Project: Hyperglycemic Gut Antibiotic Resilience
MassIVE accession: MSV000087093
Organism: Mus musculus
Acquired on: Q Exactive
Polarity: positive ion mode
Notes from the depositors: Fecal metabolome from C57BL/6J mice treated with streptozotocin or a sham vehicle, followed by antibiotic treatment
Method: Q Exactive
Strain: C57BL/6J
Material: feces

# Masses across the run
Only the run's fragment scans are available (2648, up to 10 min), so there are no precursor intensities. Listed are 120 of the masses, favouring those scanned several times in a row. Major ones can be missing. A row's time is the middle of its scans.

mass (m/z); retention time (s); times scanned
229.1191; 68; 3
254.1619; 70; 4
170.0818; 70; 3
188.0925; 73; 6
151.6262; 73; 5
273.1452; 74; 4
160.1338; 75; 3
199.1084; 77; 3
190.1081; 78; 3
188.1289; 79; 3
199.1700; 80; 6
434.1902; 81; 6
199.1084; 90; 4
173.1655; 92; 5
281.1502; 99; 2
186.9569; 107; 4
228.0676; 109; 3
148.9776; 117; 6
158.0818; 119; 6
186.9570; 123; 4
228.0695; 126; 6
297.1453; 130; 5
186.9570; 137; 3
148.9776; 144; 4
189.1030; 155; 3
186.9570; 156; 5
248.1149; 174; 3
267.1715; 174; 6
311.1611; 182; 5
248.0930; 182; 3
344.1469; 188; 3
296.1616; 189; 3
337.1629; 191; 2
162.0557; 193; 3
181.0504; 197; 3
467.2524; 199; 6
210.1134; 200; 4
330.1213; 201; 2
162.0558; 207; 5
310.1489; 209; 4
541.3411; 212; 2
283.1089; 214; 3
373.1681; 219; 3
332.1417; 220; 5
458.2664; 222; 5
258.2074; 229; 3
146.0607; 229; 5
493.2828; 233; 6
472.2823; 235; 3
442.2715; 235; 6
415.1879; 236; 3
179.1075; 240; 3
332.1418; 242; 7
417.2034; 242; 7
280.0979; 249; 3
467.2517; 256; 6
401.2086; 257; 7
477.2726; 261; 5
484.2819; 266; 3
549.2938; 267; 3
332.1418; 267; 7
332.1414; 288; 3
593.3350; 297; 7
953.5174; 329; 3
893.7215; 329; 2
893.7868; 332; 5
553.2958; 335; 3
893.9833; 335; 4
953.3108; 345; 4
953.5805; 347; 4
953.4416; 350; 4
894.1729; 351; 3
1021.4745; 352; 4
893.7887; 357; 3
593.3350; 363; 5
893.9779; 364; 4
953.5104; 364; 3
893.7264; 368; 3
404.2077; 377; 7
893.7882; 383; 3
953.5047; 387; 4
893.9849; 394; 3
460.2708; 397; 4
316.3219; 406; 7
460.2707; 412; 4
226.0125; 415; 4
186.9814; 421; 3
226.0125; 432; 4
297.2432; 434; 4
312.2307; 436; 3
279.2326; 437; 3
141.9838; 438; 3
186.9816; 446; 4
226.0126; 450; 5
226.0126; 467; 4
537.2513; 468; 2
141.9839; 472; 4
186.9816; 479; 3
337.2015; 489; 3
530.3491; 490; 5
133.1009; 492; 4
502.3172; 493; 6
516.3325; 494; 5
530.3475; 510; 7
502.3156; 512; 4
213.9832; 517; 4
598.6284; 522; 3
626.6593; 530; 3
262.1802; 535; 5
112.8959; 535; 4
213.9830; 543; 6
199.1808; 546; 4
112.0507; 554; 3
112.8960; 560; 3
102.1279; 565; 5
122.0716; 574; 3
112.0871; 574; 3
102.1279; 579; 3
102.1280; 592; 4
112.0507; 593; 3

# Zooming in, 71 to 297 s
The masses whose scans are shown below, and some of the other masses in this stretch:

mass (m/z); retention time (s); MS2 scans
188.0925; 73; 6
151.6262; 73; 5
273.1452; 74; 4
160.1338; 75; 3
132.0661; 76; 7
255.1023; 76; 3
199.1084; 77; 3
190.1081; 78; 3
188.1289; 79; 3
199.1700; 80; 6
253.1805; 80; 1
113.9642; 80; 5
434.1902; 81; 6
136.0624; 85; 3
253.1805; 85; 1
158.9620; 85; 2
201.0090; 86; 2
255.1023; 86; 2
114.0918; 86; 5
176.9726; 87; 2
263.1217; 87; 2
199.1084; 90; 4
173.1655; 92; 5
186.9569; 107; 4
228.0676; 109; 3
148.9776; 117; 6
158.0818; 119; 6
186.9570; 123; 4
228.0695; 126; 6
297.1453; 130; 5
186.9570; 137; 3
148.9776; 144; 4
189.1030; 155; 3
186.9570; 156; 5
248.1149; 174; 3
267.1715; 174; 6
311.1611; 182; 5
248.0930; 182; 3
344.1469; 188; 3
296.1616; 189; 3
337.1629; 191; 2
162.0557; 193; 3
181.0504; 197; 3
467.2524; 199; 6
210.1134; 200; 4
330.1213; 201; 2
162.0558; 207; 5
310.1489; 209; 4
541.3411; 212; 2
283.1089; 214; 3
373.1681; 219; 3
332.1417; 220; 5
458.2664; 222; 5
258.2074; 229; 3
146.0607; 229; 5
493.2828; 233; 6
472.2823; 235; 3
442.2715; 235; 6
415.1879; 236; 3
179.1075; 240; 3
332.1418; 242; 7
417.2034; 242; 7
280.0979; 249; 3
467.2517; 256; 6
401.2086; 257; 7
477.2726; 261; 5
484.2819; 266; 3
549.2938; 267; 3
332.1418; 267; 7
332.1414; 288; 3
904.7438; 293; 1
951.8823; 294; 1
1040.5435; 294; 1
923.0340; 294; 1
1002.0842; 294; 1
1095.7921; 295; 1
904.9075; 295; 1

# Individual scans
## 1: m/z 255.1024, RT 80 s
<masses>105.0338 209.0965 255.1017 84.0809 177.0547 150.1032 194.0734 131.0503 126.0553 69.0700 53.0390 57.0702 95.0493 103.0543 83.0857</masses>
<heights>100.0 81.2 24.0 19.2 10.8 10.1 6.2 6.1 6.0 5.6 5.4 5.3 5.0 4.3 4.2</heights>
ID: Precursor loses CH2O2 to 209.0965, C6H6 to 177.0547. Fragments with one fitting formula: 84.0809 C5H10N+, 69.0700 C5H9+, 57.0702 C4H9+, 53.0390 C4H5+.

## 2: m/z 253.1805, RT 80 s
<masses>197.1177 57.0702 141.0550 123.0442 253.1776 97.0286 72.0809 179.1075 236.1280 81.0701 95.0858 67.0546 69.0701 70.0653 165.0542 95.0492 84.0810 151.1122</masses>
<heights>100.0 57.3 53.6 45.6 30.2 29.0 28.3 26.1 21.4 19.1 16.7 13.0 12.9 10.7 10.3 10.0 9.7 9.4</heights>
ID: Precursor loses C4H8 to 197.1177. Fragments with one fitting formula: 141.0550 C7H9O3+, 97.0286 C5H5O2+, 81.0701 C6H9+, 72.0809 C4H10N+, 57.0702 C4H9+.

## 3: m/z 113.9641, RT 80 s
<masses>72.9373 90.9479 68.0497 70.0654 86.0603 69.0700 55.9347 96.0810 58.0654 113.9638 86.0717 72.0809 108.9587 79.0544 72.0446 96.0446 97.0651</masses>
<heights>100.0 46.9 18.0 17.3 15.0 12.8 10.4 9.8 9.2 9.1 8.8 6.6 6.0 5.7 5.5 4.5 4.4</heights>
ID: Reads as iron adduct ion (FeC2H4NO+).

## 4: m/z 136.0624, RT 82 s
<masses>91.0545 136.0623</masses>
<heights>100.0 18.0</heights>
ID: Ion formula probably C5H6N5+. Some main peaks are unassigned, so the spectrum may be mixed.

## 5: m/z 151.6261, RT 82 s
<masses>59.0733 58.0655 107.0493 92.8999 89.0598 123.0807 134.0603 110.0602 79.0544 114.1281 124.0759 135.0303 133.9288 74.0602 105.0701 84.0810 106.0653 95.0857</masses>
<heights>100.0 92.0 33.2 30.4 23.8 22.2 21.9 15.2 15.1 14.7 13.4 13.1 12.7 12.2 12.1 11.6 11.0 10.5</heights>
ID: Unassigned.

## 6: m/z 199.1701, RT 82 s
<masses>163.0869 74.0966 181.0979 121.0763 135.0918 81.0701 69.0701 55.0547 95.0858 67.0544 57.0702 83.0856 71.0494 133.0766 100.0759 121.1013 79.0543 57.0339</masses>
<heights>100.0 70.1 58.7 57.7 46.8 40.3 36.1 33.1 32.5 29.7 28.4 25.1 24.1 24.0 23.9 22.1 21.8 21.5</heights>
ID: Fragments with one fitting formula: 95.0858 C7H11+, 81.0701 C6H9+, 69.0701 C5H9+, 67.0544 C5H7+, 55.0547 C4H7+.

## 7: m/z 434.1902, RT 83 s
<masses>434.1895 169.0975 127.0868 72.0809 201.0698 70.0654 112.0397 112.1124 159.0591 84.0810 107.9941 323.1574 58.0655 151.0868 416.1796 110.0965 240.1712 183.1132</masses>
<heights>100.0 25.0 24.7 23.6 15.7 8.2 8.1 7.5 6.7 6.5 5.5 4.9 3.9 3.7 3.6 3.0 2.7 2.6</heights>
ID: Precursor loses H2O to 416.1796. Ion C17H32N5O4S2+, likely [M+H]+ of C17H31N5O4S2; structure open. Class: Carboxylic acids and derivatives.

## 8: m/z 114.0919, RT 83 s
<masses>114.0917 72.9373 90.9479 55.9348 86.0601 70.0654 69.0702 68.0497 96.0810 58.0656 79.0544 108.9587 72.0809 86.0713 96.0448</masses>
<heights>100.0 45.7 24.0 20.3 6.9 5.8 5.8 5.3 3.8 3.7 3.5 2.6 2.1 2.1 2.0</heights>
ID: Precursor loses C2H4 to 86.0601, CH3NO to 69.0702, C2H6O to 68.0497. Ion C6H12NO+, likely [M+H]+ of C6H11NO; structure open.

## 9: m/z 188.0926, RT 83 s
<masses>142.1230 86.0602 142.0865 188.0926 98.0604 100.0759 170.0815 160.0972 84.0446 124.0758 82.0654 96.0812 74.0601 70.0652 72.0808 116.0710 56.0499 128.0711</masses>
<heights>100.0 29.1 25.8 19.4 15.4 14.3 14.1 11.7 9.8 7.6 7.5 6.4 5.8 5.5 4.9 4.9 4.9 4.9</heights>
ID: Precursor loses H2O to 170.0815, CO to 160.0972, CH2O2 to 142.0865. The ion is C8H14NO4+.
Chance of each structure for C8H15NO5 [M+H-H2O]+:
- CCC(NC(C(=O)O)C(C)O)C(=O)O (16%)
- not listed (84%)

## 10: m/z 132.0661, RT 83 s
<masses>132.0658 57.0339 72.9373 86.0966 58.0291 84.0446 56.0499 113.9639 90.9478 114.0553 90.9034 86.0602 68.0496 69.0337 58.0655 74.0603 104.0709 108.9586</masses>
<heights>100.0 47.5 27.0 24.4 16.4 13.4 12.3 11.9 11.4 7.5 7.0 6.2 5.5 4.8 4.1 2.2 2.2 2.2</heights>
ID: Precursor loses H2O to 114.0553, CH2O2 to 86.0602, CH2O2 + H2O to 68.0496, C2H5NO2 to 57.0339. Ion C5H10NO3+, likely [M+H]+ of C5H9NO3; structure open.

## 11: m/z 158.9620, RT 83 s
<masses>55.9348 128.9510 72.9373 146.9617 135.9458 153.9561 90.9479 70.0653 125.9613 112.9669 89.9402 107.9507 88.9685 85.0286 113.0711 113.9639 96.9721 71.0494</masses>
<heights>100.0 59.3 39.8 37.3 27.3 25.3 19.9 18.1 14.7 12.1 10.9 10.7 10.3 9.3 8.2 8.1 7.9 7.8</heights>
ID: Likely salt cluster ion.

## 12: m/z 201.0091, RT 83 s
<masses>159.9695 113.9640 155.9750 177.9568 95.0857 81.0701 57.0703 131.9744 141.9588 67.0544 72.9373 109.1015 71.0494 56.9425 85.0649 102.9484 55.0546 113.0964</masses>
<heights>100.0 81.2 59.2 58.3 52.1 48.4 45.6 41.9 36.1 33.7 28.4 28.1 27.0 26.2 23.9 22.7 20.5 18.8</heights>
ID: Reads as iron adduct ion (FeC6H11NO3+).

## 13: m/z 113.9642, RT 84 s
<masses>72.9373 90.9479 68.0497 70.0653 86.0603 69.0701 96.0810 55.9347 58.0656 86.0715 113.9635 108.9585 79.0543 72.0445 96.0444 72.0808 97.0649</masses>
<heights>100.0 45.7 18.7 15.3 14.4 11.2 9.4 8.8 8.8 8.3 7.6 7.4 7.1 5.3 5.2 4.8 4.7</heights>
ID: Reads as iron adduct ion (FeC2H4NO+).

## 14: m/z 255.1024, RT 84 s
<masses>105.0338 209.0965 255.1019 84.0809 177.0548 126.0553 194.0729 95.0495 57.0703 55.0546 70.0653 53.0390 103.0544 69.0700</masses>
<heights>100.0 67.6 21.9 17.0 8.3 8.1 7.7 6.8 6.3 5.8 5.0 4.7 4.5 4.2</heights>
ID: Precursor loses CH2O2 to 209.0965. Fragments with one fitting formula: 95.0495 C6H7O+, 84.0809 C5H10N+, 70.0653 C4H8N+, 57.0703 C4H9+, 55.0546 C4H7+.

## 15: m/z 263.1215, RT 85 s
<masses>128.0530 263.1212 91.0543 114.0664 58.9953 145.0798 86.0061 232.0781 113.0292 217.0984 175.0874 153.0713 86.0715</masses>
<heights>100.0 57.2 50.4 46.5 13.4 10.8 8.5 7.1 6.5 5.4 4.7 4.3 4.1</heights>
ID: Ion C14H19N2OS+, likely [M+H]+ of C14H18N2OS; structure open. Class: Benzene and substituted derivatives. A better scan would help confirm this.

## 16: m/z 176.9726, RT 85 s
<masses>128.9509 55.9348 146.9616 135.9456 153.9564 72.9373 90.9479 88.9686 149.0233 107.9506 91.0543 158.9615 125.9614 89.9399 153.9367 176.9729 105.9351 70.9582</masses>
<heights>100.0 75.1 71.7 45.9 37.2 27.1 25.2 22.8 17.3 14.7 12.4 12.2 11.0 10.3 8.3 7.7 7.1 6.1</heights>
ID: Likely inorganic or metal-containing ion.

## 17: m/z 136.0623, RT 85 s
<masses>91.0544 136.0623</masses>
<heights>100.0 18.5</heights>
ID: Ion formula probably C5H6N5+. Some main peaks are unassigned, so the spectrum may be mixed.

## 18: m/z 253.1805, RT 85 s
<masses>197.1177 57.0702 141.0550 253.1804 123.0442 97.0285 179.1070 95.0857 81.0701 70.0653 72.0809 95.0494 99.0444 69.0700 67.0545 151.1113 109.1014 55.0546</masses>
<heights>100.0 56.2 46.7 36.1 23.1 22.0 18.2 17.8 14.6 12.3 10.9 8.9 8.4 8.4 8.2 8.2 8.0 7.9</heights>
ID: Precursor loses C4H8 to 197.1177. Fragments with one fitting formula: 141.0550 C7H9O3+, 95.0857 C7H11+, 81.0701 C6H9+, 72.0809 C4H10N+, 57.0702 C4H9+.

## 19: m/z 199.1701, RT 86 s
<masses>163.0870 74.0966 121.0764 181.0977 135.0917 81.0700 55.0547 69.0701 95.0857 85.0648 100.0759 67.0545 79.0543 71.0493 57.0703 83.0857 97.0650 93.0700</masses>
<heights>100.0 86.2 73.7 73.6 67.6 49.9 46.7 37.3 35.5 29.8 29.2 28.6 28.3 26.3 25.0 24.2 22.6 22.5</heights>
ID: Fragments with one fitting formula: 95.0857 C7H11+, 81.0700 C6H9+, 69.0701 C5H9+, 67.0545 C5H7+, 55.0547 C4H7+.

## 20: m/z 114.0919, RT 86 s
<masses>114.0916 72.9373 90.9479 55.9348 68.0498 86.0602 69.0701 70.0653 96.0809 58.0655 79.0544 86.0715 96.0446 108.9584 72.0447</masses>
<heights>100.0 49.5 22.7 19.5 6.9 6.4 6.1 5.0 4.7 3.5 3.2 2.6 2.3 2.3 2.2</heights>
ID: Precursor loses C2H4 to 86.0602, CH3NO to 69.0701, C2H6O to 68.0498. Ion C6H12NO+, likely [M+H]+ of C6H11NO; structure open.

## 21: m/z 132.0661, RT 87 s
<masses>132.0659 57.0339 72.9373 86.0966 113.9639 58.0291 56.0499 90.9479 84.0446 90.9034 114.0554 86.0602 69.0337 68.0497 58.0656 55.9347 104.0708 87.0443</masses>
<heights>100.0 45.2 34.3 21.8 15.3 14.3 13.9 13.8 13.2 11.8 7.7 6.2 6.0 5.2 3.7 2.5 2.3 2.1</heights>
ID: Precursor loses H2O to 114.0554, CH2O2 to 86.0602, CH2O2 + H2O to 68.0497, C2H5NO2 to 57.0339. Ion C5H10NO3+, likely [M+H]+ of C5H9NO3; structure open.

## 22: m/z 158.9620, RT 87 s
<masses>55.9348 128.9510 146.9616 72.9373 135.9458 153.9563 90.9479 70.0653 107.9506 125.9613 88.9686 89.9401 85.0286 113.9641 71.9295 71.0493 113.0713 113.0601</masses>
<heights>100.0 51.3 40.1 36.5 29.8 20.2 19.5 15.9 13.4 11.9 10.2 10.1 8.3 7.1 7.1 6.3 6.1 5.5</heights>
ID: Likely salt cluster ion.

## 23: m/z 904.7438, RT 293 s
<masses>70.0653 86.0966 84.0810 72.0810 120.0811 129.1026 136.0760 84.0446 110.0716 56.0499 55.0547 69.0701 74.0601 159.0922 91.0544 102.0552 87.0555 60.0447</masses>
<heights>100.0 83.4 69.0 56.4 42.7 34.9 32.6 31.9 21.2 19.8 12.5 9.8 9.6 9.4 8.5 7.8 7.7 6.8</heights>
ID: Fragments with one fitting formula: 120.0811 C8H10N+, 86.0966 C5H12N+, 84.0810 C5H10N+, 72.0810 C4H10N+, 70.0653 C4H8N+.

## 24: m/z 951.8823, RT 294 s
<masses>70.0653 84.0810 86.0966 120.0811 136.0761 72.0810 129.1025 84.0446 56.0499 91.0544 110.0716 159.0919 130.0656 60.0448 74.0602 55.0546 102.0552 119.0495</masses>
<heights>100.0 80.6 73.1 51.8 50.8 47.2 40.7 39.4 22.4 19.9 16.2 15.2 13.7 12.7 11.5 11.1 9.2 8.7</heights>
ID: Fragments with one fitting formula: 136.0761 C8H10NO+, 120.0811 C8H10N+, 86.0966 C5H12N+, 84.0810 C5H10N+, 70.0653 C4H8N+.

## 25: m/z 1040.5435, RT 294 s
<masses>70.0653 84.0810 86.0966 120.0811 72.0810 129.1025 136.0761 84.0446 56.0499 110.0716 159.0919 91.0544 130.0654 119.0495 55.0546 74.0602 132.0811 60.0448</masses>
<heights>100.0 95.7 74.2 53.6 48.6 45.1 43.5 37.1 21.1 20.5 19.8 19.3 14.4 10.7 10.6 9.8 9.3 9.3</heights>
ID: Fragments with one fitting formula: 120.0811 C8H10N+, 86.0966 C5H12N+, 84.0810 C5H10N+, 72.0810 C4H10N+, 70.0653 C4H8N+.

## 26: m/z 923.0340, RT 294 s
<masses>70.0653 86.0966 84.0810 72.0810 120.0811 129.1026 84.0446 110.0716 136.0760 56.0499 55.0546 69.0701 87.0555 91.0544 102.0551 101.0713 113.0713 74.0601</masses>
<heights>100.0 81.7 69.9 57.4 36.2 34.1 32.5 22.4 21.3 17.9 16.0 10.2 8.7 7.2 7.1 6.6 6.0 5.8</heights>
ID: Fragments with one fitting formula: 120.0811 C8H10N+, 86.0966 C5H12N+, 84.0810 C5H10N+, 72.0810 C4H10N+, 70.0653 C4H8N+.

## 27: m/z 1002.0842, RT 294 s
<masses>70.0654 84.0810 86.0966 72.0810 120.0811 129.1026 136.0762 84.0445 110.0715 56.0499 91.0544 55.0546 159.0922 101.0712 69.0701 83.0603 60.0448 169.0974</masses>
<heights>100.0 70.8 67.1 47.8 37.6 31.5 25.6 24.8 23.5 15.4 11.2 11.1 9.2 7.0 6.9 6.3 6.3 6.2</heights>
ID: Fragments with one fitting formula: 120.0811 C8H10N+, 86.0966 C5H12N+, 84.0810 C5H10N+, 72.0810 C4H10N+, 70.0654 C4H8N+.

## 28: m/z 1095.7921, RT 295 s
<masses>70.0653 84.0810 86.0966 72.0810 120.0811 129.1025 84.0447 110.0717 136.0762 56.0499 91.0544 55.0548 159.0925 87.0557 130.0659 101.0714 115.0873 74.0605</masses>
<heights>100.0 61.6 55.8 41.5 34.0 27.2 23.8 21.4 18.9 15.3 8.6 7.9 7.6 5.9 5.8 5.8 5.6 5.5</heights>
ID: Fragments with one fitting formula: 120.0811 C8H10N+, 86.0966 C5H12N+, 84.0810 C5H10N+, 72.0810 C4H10N+, 70.0653 C4H8N+.

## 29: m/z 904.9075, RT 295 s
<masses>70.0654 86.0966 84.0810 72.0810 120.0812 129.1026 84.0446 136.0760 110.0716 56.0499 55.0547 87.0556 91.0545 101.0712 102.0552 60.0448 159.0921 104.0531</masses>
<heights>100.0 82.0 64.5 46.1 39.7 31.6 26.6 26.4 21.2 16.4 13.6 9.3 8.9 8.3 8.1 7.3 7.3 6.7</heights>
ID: Fragments with one fitting formula: 120.0812 C8H10N+, 86.0966 C5H12N+, 84.0810 C5H10N+, 72.0810 C4H10N+, 70.0654 C4H8N+.

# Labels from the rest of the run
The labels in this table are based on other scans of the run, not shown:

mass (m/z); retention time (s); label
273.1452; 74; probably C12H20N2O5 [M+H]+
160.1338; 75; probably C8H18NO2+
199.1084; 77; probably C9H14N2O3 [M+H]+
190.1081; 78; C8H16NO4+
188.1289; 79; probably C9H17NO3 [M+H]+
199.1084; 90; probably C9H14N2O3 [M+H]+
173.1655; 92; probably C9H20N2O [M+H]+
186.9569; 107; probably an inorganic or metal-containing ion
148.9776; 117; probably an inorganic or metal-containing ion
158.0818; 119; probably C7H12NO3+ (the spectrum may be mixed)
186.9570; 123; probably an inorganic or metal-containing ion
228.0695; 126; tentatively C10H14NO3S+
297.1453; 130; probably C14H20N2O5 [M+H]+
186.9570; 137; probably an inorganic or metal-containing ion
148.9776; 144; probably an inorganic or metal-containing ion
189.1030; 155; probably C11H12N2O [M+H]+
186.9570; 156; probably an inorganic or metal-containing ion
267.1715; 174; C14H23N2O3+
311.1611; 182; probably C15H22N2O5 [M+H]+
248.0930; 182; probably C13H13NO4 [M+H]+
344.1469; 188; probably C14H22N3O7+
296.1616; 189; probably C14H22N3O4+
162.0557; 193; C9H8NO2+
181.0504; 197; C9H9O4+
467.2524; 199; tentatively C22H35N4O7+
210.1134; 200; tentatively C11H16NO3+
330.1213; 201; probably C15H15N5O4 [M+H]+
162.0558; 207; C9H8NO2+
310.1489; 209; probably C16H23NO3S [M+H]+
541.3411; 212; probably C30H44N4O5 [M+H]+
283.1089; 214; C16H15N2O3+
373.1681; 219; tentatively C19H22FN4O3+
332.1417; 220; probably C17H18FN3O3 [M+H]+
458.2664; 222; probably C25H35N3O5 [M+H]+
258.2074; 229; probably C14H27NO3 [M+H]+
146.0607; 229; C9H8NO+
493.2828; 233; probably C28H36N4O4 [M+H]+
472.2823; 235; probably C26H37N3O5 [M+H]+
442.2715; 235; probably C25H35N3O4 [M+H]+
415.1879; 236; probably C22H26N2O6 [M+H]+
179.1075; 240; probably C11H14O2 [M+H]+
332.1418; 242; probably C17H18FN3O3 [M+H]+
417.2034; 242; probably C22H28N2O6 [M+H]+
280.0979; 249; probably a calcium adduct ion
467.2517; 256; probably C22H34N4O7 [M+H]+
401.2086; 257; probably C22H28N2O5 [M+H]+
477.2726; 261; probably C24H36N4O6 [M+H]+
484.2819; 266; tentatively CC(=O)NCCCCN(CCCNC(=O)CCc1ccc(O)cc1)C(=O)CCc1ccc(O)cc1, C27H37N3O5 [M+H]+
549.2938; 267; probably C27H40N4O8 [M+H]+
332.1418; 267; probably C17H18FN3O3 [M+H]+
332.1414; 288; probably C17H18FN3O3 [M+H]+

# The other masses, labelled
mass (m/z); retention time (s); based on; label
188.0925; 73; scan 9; C8H14NO4+
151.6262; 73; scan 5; unknown
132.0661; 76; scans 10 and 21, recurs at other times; probably C5H9NO3 [M+H]+ (perhaps background, or a peak's tail)
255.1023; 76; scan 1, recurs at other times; unknown (perhaps background, or a peak's tail)
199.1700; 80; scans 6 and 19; unknown
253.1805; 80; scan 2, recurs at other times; unknown (perhaps background, or a peak's tail)
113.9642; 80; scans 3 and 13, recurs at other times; probably an iron adduct ion (perhaps background, or a peak's tail)
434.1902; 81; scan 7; probably C17H31N5O4S2 [M+H]+
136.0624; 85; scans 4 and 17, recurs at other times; tentatively C5H6N5+ (the spectrum may be mixed) (perhaps background, or a peak's tail)
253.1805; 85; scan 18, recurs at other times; unknown (perhaps background, or a peak's tail)
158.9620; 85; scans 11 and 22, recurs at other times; probably a salt cluster ion (perhaps background, or a peak's tail)
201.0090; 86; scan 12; probably an iron adduct ion
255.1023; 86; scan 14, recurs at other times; unknown (perhaps background, or a peak's tail)
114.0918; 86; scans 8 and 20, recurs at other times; probably C6H11NO [M+H]+ (perhaps background, or a peak's tail)
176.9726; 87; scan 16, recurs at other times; probably an inorganic or metal-containing ion (perhaps background, or a peak's tail)
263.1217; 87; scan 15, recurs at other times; probably C14H18N2OS [M+H]+ (perhaps background, or a peak's tail)
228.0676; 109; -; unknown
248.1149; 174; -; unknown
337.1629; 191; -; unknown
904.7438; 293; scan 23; unknown
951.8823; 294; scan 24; unknown
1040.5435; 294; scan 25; unknown
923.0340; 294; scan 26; unknown
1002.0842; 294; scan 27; unknown
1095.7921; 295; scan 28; unknown
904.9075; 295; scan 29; unknown